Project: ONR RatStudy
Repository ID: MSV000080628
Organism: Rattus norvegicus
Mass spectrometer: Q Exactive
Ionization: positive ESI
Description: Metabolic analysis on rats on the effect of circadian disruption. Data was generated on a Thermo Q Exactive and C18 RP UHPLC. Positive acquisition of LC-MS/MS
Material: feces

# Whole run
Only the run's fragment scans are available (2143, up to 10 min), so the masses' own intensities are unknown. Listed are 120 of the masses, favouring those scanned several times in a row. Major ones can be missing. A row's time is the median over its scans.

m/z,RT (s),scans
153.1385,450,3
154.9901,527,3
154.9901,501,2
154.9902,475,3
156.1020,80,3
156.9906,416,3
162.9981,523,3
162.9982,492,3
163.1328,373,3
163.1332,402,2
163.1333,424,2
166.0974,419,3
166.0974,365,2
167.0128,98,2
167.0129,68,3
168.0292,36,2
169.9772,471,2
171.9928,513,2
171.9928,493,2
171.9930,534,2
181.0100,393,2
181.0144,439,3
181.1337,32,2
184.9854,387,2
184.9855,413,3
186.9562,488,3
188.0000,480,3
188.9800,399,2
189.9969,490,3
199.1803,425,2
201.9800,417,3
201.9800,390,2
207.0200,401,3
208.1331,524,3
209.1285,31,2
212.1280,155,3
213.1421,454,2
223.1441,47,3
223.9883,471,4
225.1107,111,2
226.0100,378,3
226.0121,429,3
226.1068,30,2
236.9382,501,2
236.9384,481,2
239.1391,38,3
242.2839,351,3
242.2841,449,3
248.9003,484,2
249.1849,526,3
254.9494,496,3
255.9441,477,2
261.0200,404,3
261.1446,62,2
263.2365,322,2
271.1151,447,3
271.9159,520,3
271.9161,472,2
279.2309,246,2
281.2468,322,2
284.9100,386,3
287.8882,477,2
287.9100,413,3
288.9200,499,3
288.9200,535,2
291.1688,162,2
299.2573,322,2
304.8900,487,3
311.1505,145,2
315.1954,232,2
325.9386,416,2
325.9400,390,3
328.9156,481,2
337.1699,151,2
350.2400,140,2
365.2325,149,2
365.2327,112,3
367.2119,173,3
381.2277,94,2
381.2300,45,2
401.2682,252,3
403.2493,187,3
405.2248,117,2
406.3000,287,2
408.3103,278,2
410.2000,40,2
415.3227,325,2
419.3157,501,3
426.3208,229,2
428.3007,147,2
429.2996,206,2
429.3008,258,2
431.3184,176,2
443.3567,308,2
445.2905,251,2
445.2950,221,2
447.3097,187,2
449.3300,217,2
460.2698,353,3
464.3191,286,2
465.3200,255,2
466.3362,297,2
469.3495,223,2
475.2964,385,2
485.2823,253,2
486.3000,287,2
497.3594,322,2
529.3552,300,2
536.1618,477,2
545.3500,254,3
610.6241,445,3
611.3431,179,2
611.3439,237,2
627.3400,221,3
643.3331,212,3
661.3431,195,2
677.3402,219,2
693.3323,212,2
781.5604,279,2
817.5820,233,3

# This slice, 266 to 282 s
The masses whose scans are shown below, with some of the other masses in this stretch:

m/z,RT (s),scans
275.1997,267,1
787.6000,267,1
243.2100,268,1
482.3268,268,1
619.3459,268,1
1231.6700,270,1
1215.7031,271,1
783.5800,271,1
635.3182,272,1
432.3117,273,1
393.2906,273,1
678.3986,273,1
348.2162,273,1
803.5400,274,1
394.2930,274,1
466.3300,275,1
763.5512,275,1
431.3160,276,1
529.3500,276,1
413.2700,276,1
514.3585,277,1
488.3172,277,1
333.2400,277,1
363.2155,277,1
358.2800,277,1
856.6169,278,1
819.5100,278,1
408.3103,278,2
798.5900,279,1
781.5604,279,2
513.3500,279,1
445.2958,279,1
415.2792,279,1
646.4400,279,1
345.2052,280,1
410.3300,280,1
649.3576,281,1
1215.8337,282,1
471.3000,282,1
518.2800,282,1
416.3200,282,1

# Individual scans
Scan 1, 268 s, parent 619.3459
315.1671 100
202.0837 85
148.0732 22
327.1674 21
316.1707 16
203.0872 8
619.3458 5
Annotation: [M+Na]+ of C33H48N4O6, probably Stercobilinogen, CCC1C(=O)NC(Cc2[nH]c(Cc3[nH]c(CC4NC(=O)C(C)C4CC)c(C)c3CCC(=O)O)c(CCC(=O)O)c2C)C1C.
Peak assignments:
619.3458 precursor
202.0837 C10H13NNaO2+
148.0732 C7H11NNaO+
Ranked candidates for C33H48N4O6 [M+Na]+:
0.77 Stercobilinogen, CCC1C(=O)NC(Cc2[nH]c(Cc3[nH]c(CC4NC(=O)C(C)C4CC)c(C)c3CCC(=O)O)c(CCC(=O)O)c2C)C1C
0.23 other

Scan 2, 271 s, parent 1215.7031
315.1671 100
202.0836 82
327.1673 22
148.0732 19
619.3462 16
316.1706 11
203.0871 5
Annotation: Elutes with scan 1, and together they fit one molecule, C33H48N4O6, as [M+Na]+ there and [2M+Na]+ here. That would make the ion C66H96N8NaO12+.
Peak assignments:
148.0732 C7H11NNaO+

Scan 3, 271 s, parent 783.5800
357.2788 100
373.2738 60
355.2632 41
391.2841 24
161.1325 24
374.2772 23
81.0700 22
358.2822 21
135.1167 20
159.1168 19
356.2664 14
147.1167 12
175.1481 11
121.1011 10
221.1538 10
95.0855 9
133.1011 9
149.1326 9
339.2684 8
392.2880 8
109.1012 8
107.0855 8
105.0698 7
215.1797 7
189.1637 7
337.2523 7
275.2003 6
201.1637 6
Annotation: Best ion formula, uncertain: C48H79O8+.
Peak assignments:
391.2841 C24H39O4+
373.2738 C24H37O3+
357.2788 C24H37O2+
355.2632 C24H35O2+
339.2684 C24H35O+
337.2523 C24H33O+
275.2003 C18H27O2+
221.1538 C14H21O2+
215.1797 C16H23+
201.1637 C15H21+
189.1637 C14H21+
175.1481 C13H19+
161.1325 C12H17+
159.1168 C12H15+
149.1326 C11H17+
147.1167 C11H15+
135.1167 C10H15+
133.1011 C10H13+
121.1011 C9H13+
109.1012 C8H13+
107.0855 C8H11+
105.0698 C8H9+
95.0855 C7H11+
81.0700 C6H9+
Ranked candidates for C48H78O8 [M+H]+:
0.29 CC(CCC(=O)OC1CCC2(C)C(C1)CC(O)C1C2CC(O)C2(C)C(C(C)CCC(=O)O)CCC12)C1CCC2C3CCC4CC(O)CCC4(C)C3CC(O)C12C
0.14 CC(CCC(=O)O)C1CCC2C3C(O)CC4CC(OC(=O)CCC(C)C5CCC6C7C(O)CC8CC(O)CCC8(C)C7CC(O)C56C)CCC4(C)C3CCC12C
0.04 CC(CCC(=O)OC1CCC2(C)C(C1)CC(O)C1C2CC(O)C2(C)C(C(C)CCC(=O)O)CCC12)C1CCC2C3C(O)CC4CC(O)CCC4(C)C3CCC12C
0.53 other

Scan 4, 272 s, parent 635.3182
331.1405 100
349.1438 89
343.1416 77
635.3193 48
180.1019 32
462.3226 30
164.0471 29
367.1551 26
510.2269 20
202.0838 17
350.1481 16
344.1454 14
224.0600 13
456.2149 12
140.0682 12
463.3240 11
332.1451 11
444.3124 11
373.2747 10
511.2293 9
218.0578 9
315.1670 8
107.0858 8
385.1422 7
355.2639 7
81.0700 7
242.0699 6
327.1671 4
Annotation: Comes out with scan 1, and the two masses fit one molecule, C33H48N4O6, as [M+Na]+ there and [M+K]+ here. Going by this scan only: Small ions: 107.0858 C8H11+, 81.0700 C6H9+.

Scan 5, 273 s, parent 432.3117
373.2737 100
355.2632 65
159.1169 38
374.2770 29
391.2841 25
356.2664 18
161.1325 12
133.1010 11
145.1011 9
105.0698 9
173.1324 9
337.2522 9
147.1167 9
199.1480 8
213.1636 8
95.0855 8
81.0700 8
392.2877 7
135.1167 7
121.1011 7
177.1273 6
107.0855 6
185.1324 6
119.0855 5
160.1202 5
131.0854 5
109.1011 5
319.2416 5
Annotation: Best ion formula, uncertain: C26H42NO4+. This ion alone may not settle the call.
Peak assignments:
391.2841 C24H39O4+ (loss of C2H3N)
373.2737 C24H37O3+ (loss of C2H5NO)
355.2632 C24H35O2+ (loss of C2H7NO2)
337.2522 C24H33O+
319.2416 C24H31+
213.1636 C16H21+
199.1480 C15H19+
185.1324 C14H17+
177.1273 C12H17O+
173.1324 C13H17+
161.1325 C12H17+
159.1169 C12H15+
147.1167 C11H15+
145.1011 C11H13+
135.1167 C10H15+
133.1010 C10H13+
131.0854 C10H11+
121.1011 C9H13+
119.0855 C9H11+
109.1011 C8H13+
107.0855 C8H11+
105.0698 C8H9+
95.0855 C7H11+
81.0700 C6H9+

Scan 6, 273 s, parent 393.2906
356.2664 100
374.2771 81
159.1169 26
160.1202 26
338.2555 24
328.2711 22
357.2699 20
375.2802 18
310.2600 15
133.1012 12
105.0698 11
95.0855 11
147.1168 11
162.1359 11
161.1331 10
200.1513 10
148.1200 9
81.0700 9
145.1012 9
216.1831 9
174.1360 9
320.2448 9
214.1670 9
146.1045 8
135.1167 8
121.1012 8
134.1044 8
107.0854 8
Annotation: Small ions: 161.1331 C12H17+, 159.1169 C12H15+, 147.1168 C11H15+, 145.1012 C11H13+, 135.1167 C10H15+, 133.1012 C10H13+, 121.1012 C9H13+, 107.0854 C8H11+, 105.0698 C8H9+, 95.0855 C7H11+, 81.0700 C6H9+.

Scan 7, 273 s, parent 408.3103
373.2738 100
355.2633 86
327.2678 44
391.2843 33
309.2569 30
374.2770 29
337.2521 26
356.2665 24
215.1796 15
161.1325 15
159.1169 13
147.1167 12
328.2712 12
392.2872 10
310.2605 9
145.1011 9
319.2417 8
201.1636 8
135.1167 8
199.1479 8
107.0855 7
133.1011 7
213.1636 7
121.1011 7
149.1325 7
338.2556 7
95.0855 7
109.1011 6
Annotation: [M+NH4]+ of C24H38O4; best candidate, uncertain: 12-Ketolithocholic acid, CC(CCC(=O)O)C1CCC2C3CCC4CC(O)CCC4(C)C3CC(=O)C12C.
Peak assignments:
391.2843 C24H39O4+ (loss of NH3)
373.2738 C24H37O3+ (loss of H2O + NH3)
355.2633 C24H35O2+ (loss of 2 H2O + NH3)
337.2521 C24H33O+
327.2678 C23H35O+
319.2417 C24H31+
309.2569 C23H33+
215.1796 C16H23+ (loss of C8H19NO4)
213.1636 C16H21+
201.1636 C15H21+
199.1479 C15H19+
161.1325 C12H17+
159.1169 C12H15+
149.1325 C11H17+
147.1167 C11H15+
145.1011 C11H13+
135.1167 C10H15+
133.1011 C10H13+
121.1011 C9H13+
109.1011 C8H13+
107.0855 C8H11+
95.0855 C7H11+
Ranked candidates for C24H38O4 [M+NH4]+:
0.57 12-Ketolithocholic acid, CC(CCC(=O)O)C1CCC2C3CCC4CC(O)CCC4(C)C3CC(=O)C12C
0.07 7beta-Hydroxy-12-oxo-5beta-cholan-24-oic Acid, CC(CCC(=O)O)C1CCC2C3C(O)CC4CCCCC4(C)C3CC(=O)C12C
0.06 3a,7k-chenodeoxy-cholic-acid, CC(CCC(=O)O)C1CCC2C3C(=O)CC4CC(O)CCC4(C)C3CCC12C
0.30 other

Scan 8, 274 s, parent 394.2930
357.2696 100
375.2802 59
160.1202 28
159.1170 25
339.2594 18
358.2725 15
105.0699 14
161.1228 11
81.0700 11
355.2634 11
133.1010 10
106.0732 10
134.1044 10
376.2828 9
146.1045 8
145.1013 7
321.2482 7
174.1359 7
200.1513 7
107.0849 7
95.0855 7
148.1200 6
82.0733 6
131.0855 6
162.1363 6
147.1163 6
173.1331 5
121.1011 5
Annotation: Small ions: 173.1331 C13H17+, 159.1170 C12H15+, 147.1163 C11H15+, 145.1013 C11H13+, 133.1010 C10H13+, 131.0855 C10H11+, 107.0849 C8H11+, 105.0699 C8H9+, 95.0855 C7H11+, 81.0700 C6H9+.

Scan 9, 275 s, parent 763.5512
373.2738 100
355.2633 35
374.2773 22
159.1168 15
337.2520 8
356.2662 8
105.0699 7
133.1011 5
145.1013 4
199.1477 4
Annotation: Small ions: 159.1168 C12H15+, 133.1011 C10H13+, 105.0699 C8H9+.

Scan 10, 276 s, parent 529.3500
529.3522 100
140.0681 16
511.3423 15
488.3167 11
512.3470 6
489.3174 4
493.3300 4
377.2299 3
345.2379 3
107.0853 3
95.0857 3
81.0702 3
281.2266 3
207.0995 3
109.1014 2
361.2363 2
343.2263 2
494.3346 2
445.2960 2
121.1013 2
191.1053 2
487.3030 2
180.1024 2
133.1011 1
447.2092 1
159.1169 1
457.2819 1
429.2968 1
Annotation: Likely formula C30H50O6 ([M+Na]+, ion C30H50NaO6+).
Peak assignments:
529.3522 precursor
511.3423 C30H48NaO5+ (loss of H2O)
487.3030 C27H44NaO6+ (loss of C3H6)
445.2960 C27H41O5+
429.2968 C25H42NaO4+ (loss of C5H8O2)
345.2379 C20H34NaO3+ (loss of C10H16O3)
281.2266 C21H29+
207.0995 C10H16NaO3+
191.1053 C10H16NaO2+
159.1169 C12H15+
133.1011 C10H13+
121.1013 C9H13+
109.1014 C8H13+
107.0853 C8H11+
95.0857 C7H11+
81.0702 C6H9+

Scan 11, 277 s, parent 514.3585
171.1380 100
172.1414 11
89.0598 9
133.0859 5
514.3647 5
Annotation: [M+NH4]+ of C24H48O10; best candidate, uncertain: CCCCCCCC(=O)OCCOCCOCCOCCOCCOCCOCCOCCO.
Peak assignments:
171.1380 C10H19O2+
133.0859 C6H13O3+
89.0598 C4H9O2+
Ranked candidates for C24H48O10 [M+NH4]+:
0.69 CCCCCCCC(=O)OCCOCCOCCOCCOCCOCCOCCOCCO
0.31 other

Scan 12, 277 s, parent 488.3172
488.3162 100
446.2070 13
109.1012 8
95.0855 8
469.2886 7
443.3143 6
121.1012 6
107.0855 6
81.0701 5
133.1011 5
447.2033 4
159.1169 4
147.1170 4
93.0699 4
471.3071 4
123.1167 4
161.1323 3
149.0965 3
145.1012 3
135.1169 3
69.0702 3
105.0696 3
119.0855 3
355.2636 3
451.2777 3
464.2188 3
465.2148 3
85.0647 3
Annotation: The ion is C27H47NNaO3S+. This ion alone may not settle the call.
Peak assignments:
488.3162 precursor
161.1323 C12H17+
159.1169 C12H15+
149.0965 C10H13O+
147.1170 C11H15+
145.1012 C11H13+
135.1169 C10H15+
133.1011 C10H13+
123.1167 C9H15+
121.1012 C9H13+
119.0855 C9H11+
109.1012 C8H13+
107.0855 C8H11+
105.0696 C8H9+
95.0855 C7H11+
93.0699 C7H9+
85.0647 C5H9O+
81.0701 C6H9+
69.0702 C5H9+

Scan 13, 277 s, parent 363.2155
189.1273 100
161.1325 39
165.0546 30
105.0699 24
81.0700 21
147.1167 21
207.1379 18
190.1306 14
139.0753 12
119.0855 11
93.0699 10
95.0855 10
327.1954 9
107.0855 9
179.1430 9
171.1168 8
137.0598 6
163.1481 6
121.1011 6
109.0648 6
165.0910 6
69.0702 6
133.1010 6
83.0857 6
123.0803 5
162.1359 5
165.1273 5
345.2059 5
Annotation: Likely formula C21H30O5 ([M+H]+, ion C21H31O5+).
Peak assignments:
345.2059 C21H29O4+ (loss of H2O)
327.1954 C21H27O3+ (loss of 2 H2O)
207.1379 C13H19O2+ (loss of C8H12O3)
189.1273 C13H17O+ (loss of C8H14O4)
179.1430 C12H19O+ (loss of C9H12O4)
171.1168 C13H15+ (loss of C8H16O5)
165.1273 C11H17O+ (loss of C10H14O4)
165.0910 C10H13O2+ (loss of C11H18O3)
165.0546 C9H9O3+ (loss of C12H22O2)
163.1481 C12H19+
161.1325 C12H17+
147.1167 C11H15+
139.0753 C8H11O2+
137.0598 C8H9O2+
133.1010 C10H13+
123.0803 C8H11O+
121.1011 C9H13+
119.0855 C9H11+
109.0648 C7H9O+
107.0855 C8H11+
105.0699 C8H9+
95.0855 C7H11+
93.0699 C7H9+
83.0857 C6H11+
81.0700 C6H9+
69.0702 C5H9+

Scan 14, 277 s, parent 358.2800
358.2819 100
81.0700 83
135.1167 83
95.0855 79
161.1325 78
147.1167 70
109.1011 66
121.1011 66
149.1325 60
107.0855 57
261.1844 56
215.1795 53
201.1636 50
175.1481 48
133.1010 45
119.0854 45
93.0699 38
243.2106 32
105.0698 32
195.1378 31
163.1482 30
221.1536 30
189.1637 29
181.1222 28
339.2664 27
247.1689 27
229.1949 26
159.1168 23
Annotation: Small ions: 149.1325 C11H17+, 147.1167 C11H15+, 135.1167 C10H15+, 133.1010 C10H13+, 121.1011 C9H13+, 119.0854 C9H11+, 109.1011 C8H13+, 107.0855 C8H11+, 105.0698 C8H9+, 95.0855 C7H11+, 93.0699 C7H9+, 81.0700 C6H9+.

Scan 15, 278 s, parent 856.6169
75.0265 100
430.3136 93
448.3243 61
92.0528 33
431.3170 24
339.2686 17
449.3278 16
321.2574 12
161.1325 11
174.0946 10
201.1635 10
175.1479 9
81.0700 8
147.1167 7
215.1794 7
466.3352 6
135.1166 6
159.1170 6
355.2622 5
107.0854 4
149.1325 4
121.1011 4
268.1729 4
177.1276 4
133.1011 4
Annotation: Small ions: 161.1325 C12H17+, 159.1170 C12H15+, 147.1167 C11H15+, 135.1166 C10H15+, 81.0700 C6H9+.

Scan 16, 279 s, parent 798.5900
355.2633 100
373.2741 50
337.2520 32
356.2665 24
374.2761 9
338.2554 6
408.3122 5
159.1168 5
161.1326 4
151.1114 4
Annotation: Tentatively 7alpha-hydroxy-3-oxo-5beta-cholan-24-oate, CC(CCC(=O)O)C1CCC2C3C(O)CC4CC(=O)CCC4(C)C3CCC12C or a related isomer (C24H38O4, [2M+NH4]+). This ion alone may not settle the call.
Peak assignments:
408.3122 C24H42NO4+
373.2741 C24H37O3+
355.2633 C24H35O2+
337.2520 C24H33O+
161.1326 C12H17+
159.1168 C12H15+
151.1114 C10H15O+

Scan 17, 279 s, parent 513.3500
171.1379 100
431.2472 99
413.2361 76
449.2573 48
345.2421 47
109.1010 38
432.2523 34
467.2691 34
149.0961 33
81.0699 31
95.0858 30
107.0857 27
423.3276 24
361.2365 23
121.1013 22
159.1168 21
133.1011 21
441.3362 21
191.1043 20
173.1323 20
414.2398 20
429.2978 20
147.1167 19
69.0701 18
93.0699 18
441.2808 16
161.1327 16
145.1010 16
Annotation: Small ions: 173.1323 C13H17+, 161.1327 C12H17+, 159.1168 C12H15+, 147.1167 C11H15+, 145.1010 C11H13+, 133.1011 C10H13+, 121.1013 C9H13+, 109.1010 C8H13+, 107.0857 C8H11+, 95.0858 C7H11+, 93.0699 C7H9+, 81.0699 C6H9+, 69.0701 C5H9+.

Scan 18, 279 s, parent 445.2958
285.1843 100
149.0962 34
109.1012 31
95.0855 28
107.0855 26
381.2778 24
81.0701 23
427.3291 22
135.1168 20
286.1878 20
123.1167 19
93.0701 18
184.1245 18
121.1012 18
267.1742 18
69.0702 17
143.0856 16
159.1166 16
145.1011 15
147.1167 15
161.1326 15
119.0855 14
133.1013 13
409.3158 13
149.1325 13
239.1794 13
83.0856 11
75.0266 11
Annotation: Best ion formula, uncertain: C27H41O5+.
Peak assignments:
381.2778 C26H37O2+ (loss of CH2O2 + H2O)
285.1843 C19H25O2+ (loss of C8H16O3)
267.1742 C19H23O+ (loss of C8H18O4)
239.1794 C18H23+
184.1245 C14H16+•
161.1326 C12H17+
159.1166 C12H15+
149.1325 C11H17+
149.0962 C10H13O+
147.1167 C11H15+
145.1011 C11H13+
143.0856 C11H11+
135.1168 C10H15+
133.1013 C10H13+
123.1167 C9H15+
121.1012 C9H13+
119.0855 C9H11+
109.1012 C8H13+
107.0855 C8H11+
95.0855 C7H11+
93.0701 C7H9+
83.0856 C6H11+
81.0701 C6H9+
69.0702 C5H9+

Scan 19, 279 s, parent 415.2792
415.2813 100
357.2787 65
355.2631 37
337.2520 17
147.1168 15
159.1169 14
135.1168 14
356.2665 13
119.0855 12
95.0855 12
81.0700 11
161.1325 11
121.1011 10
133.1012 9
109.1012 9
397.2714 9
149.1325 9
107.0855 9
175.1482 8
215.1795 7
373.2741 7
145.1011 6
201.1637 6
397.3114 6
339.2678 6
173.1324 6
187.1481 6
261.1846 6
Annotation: [M+Na]+ of C24H40O4; probably ChenoDeoxyCholic acid, CC(CCC(=O)O)C1CCC2C3C(O)CC4CC(O)CCC4(C)C3CCC12C or a near isomer.
Peak assignments:
415.2813 precursor
397.2714 C24H38NaO3+ (loss of H2O)
373.2741 C24H37O3+
261.1846 C17H25O2+ (loss of C7H15NaO2)
215.1795 C16H23+
201.1637 C15H21+
187.1481 C14H19+
175.1482 C13H19+
173.1324 C13H17+
161.1325 C12H17+
159.1169 C12H15+
149.1325 C11H17+
147.1168 C11H15+
145.1011 C11H13+
135.1168 C10H15+
133.1012 C10H13+
121.1011 C9H13+
119.0855 C9H11+
109.1012 C8H13+
107.0855 C8H11+
95.0855 C7H11+
81.0700 C6H9+

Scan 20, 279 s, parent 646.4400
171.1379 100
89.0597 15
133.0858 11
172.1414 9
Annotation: [M+NH4]+ of C30H60O13, probably CCCCCCCC(=O)OCCOCCOCCOCCOCCOCCOCCOCCOCCOCCOCCO.
Peak assignments:
171.1379 C10H19O2+ (piece *CCOC(=O)CCCCCCC)
133.0858 C6H13O3+ (piece *CCOCCOCCO)
89.0597 C4H9O2+ (piece *CCOCCO)
Ranked candidates for C30H60O13 [M+NH4]+:
0.72 CCCCCCCC(=O)OCCOCCOCCOCCOCCOCCOCCOCCOCCOCCOCCO
0.07 CCCCC(CC)C(=O)OCCOCCOCCOCCOCCOCCOCCOCCOCCOCCOCCO
0.21 other

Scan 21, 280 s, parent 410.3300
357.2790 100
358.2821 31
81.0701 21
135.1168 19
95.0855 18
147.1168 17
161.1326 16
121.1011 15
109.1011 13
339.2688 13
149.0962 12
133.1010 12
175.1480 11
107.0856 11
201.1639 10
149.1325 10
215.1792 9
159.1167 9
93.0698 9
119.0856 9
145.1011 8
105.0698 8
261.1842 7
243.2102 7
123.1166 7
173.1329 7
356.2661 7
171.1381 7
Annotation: Likely formula C24H40O4 ([M+NH4]+, ion C24H44NO4+).
Peak assignments:
357.2790 C24H37O2+ (loss of 2 H2O + NH3)
339.2688 C24H35O+
215.1792 C16H23+
201.1639 C15H21+
175.1480 C13H19+
173.1329 C13H17+
171.1381 C10H19O2+
161.1326 C12H17+
159.1167 C12H15+
149.1325 C11H17+
149.0962 C10H13O+
147.1168 C11H15+
145.1011 C11H13+
135.1168 C10H15+
133.1010 C10H13+
123.1166 C9H15+
121.1011 C9H13+
119.0856 C9H11+
109.1011 C8H13+
107.0856 C8H11+
105.0698 C8H9+
95.0855 C7H11+
93.0698 C7H9+
81.0701 C6H9+
Ranked candidates for C24H40O4 [M+NH4]+:
0.26 Deoxycholic acid, CC(CCC(=O)O)C1CCC2C3CCC4CC(O)CCC4(C)C3CC(O)C12C
0.09 Hyodeoxycholic acid, CC(CCC(=O)O)C1CCC2C3CC(O)C4CC(O)CCC4(C)C3CCC12C
0.05 CC(CCC(=O)O)C1CCC2C3CCC4CC(O)CCC4(C)C3C(O)CC12C
0.04 Avideoxycholic acid, CC(CCC(=O)O)C1C(O)CC2C3CCC4CC(O)CCC4(C)C3CCC21C
0.03 1beta,3alpha-Dihydroxy-5beta-cholan-24-oic Acid, CC(CCC(=O)O)C1CCC2C3CCC4CC(O)CC(O)C4(C)C3CCC12C
0.53 other

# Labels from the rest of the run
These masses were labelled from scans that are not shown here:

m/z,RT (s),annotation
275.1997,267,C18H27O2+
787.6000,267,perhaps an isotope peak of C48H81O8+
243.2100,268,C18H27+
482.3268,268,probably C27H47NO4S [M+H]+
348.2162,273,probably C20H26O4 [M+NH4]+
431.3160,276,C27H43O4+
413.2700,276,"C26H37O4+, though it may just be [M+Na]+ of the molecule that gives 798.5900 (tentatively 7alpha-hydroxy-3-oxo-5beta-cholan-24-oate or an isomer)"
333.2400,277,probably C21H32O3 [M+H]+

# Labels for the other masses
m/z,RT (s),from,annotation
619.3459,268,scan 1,"likely Stercobilinogen, C33H48N4O6 [M+Na]+"
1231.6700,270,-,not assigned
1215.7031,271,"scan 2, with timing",probably [2M+Na]+ of the molecule that gives 619.3459 (likely Stercobilinogen)
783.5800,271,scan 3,tentatively C48H79O8+
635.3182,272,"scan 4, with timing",probably [M+K]+ of the molecule that gives 619.3459 (likely Stercobilinogen)
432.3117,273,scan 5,tentatively C26H42NO4+
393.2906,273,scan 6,not assigned
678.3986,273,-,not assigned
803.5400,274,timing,probably [2M+Na]+ of the molecule that gives 408.3103 (tentatively 12-Ketolithocholic acid)
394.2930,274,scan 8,not assigned
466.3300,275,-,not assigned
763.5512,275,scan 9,not assigned
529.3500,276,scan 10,probably C30H50O6 [M+Na]+
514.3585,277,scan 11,"tentatively CCCCCCCC(=O)OCCOCCOCCOCCOCCOCCOCCOCCO, C24H48O10 [M+NH4]+, usually a lab contaminant"
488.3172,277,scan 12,probably C27H47NNaO3S+
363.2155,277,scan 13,probably C21H30O5 [M+H]+
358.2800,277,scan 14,not assigned
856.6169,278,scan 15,not assigned
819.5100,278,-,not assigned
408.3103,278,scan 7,"tentatively 12-Ketolithocholic acid, C24H38O4 [M+NH4]+"
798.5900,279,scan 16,"tentatively 7alpha-hydroxy-3-oxo-5beta-cholan-24-oate or an isomer, C24H38O4 [2M+NH4]+"
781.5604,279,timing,probably [2M+H]+ of the molecule that gives 408.3103 (tentatively 12-Ketolithocholic acid)
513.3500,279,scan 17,not assigned
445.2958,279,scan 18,tentatively C27H41O5+
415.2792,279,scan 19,"likely ChenoDeoxyCholic acid or an isomer, C24H40O4 [M+Na]+"
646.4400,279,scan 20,"likely CCCCCCCC(=O)OCCOCCOCCOCCOCCOCCOCCOCCOCCOCCOCCO, C30H60O13 [M+NH4]+, usually a lab contaminant"
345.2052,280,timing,probably [M+H-H2O]+ of the molecule that gives 363.2155 (C21H30O5)
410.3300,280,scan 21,probably C24H40O4 [M+NH4]+
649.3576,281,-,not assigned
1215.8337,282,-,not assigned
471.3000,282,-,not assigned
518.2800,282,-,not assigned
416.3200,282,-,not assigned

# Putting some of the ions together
- At 268 s, 3 masses probably come from one molecule, likely Stercobilinogen (C33H48N4O6): 619.3459 [M+Na]+, 635.3182 [M+K]+ and 1215.7031 [2M+Na]+.
- At 277 s, 2 masses probably come from one molecule, C21H30O5: 363.2155 [M+H]+ and 345.2052 [M+H-H2O]+.
- At 278 s, 3 masses probably come from one molecule, tentatively 12-Ketolithocholic acid (C24H38O4): 408.3103 [M+NH4]+, 781.5604 [2M+H]+ and 803.5400 [2M+Na]+.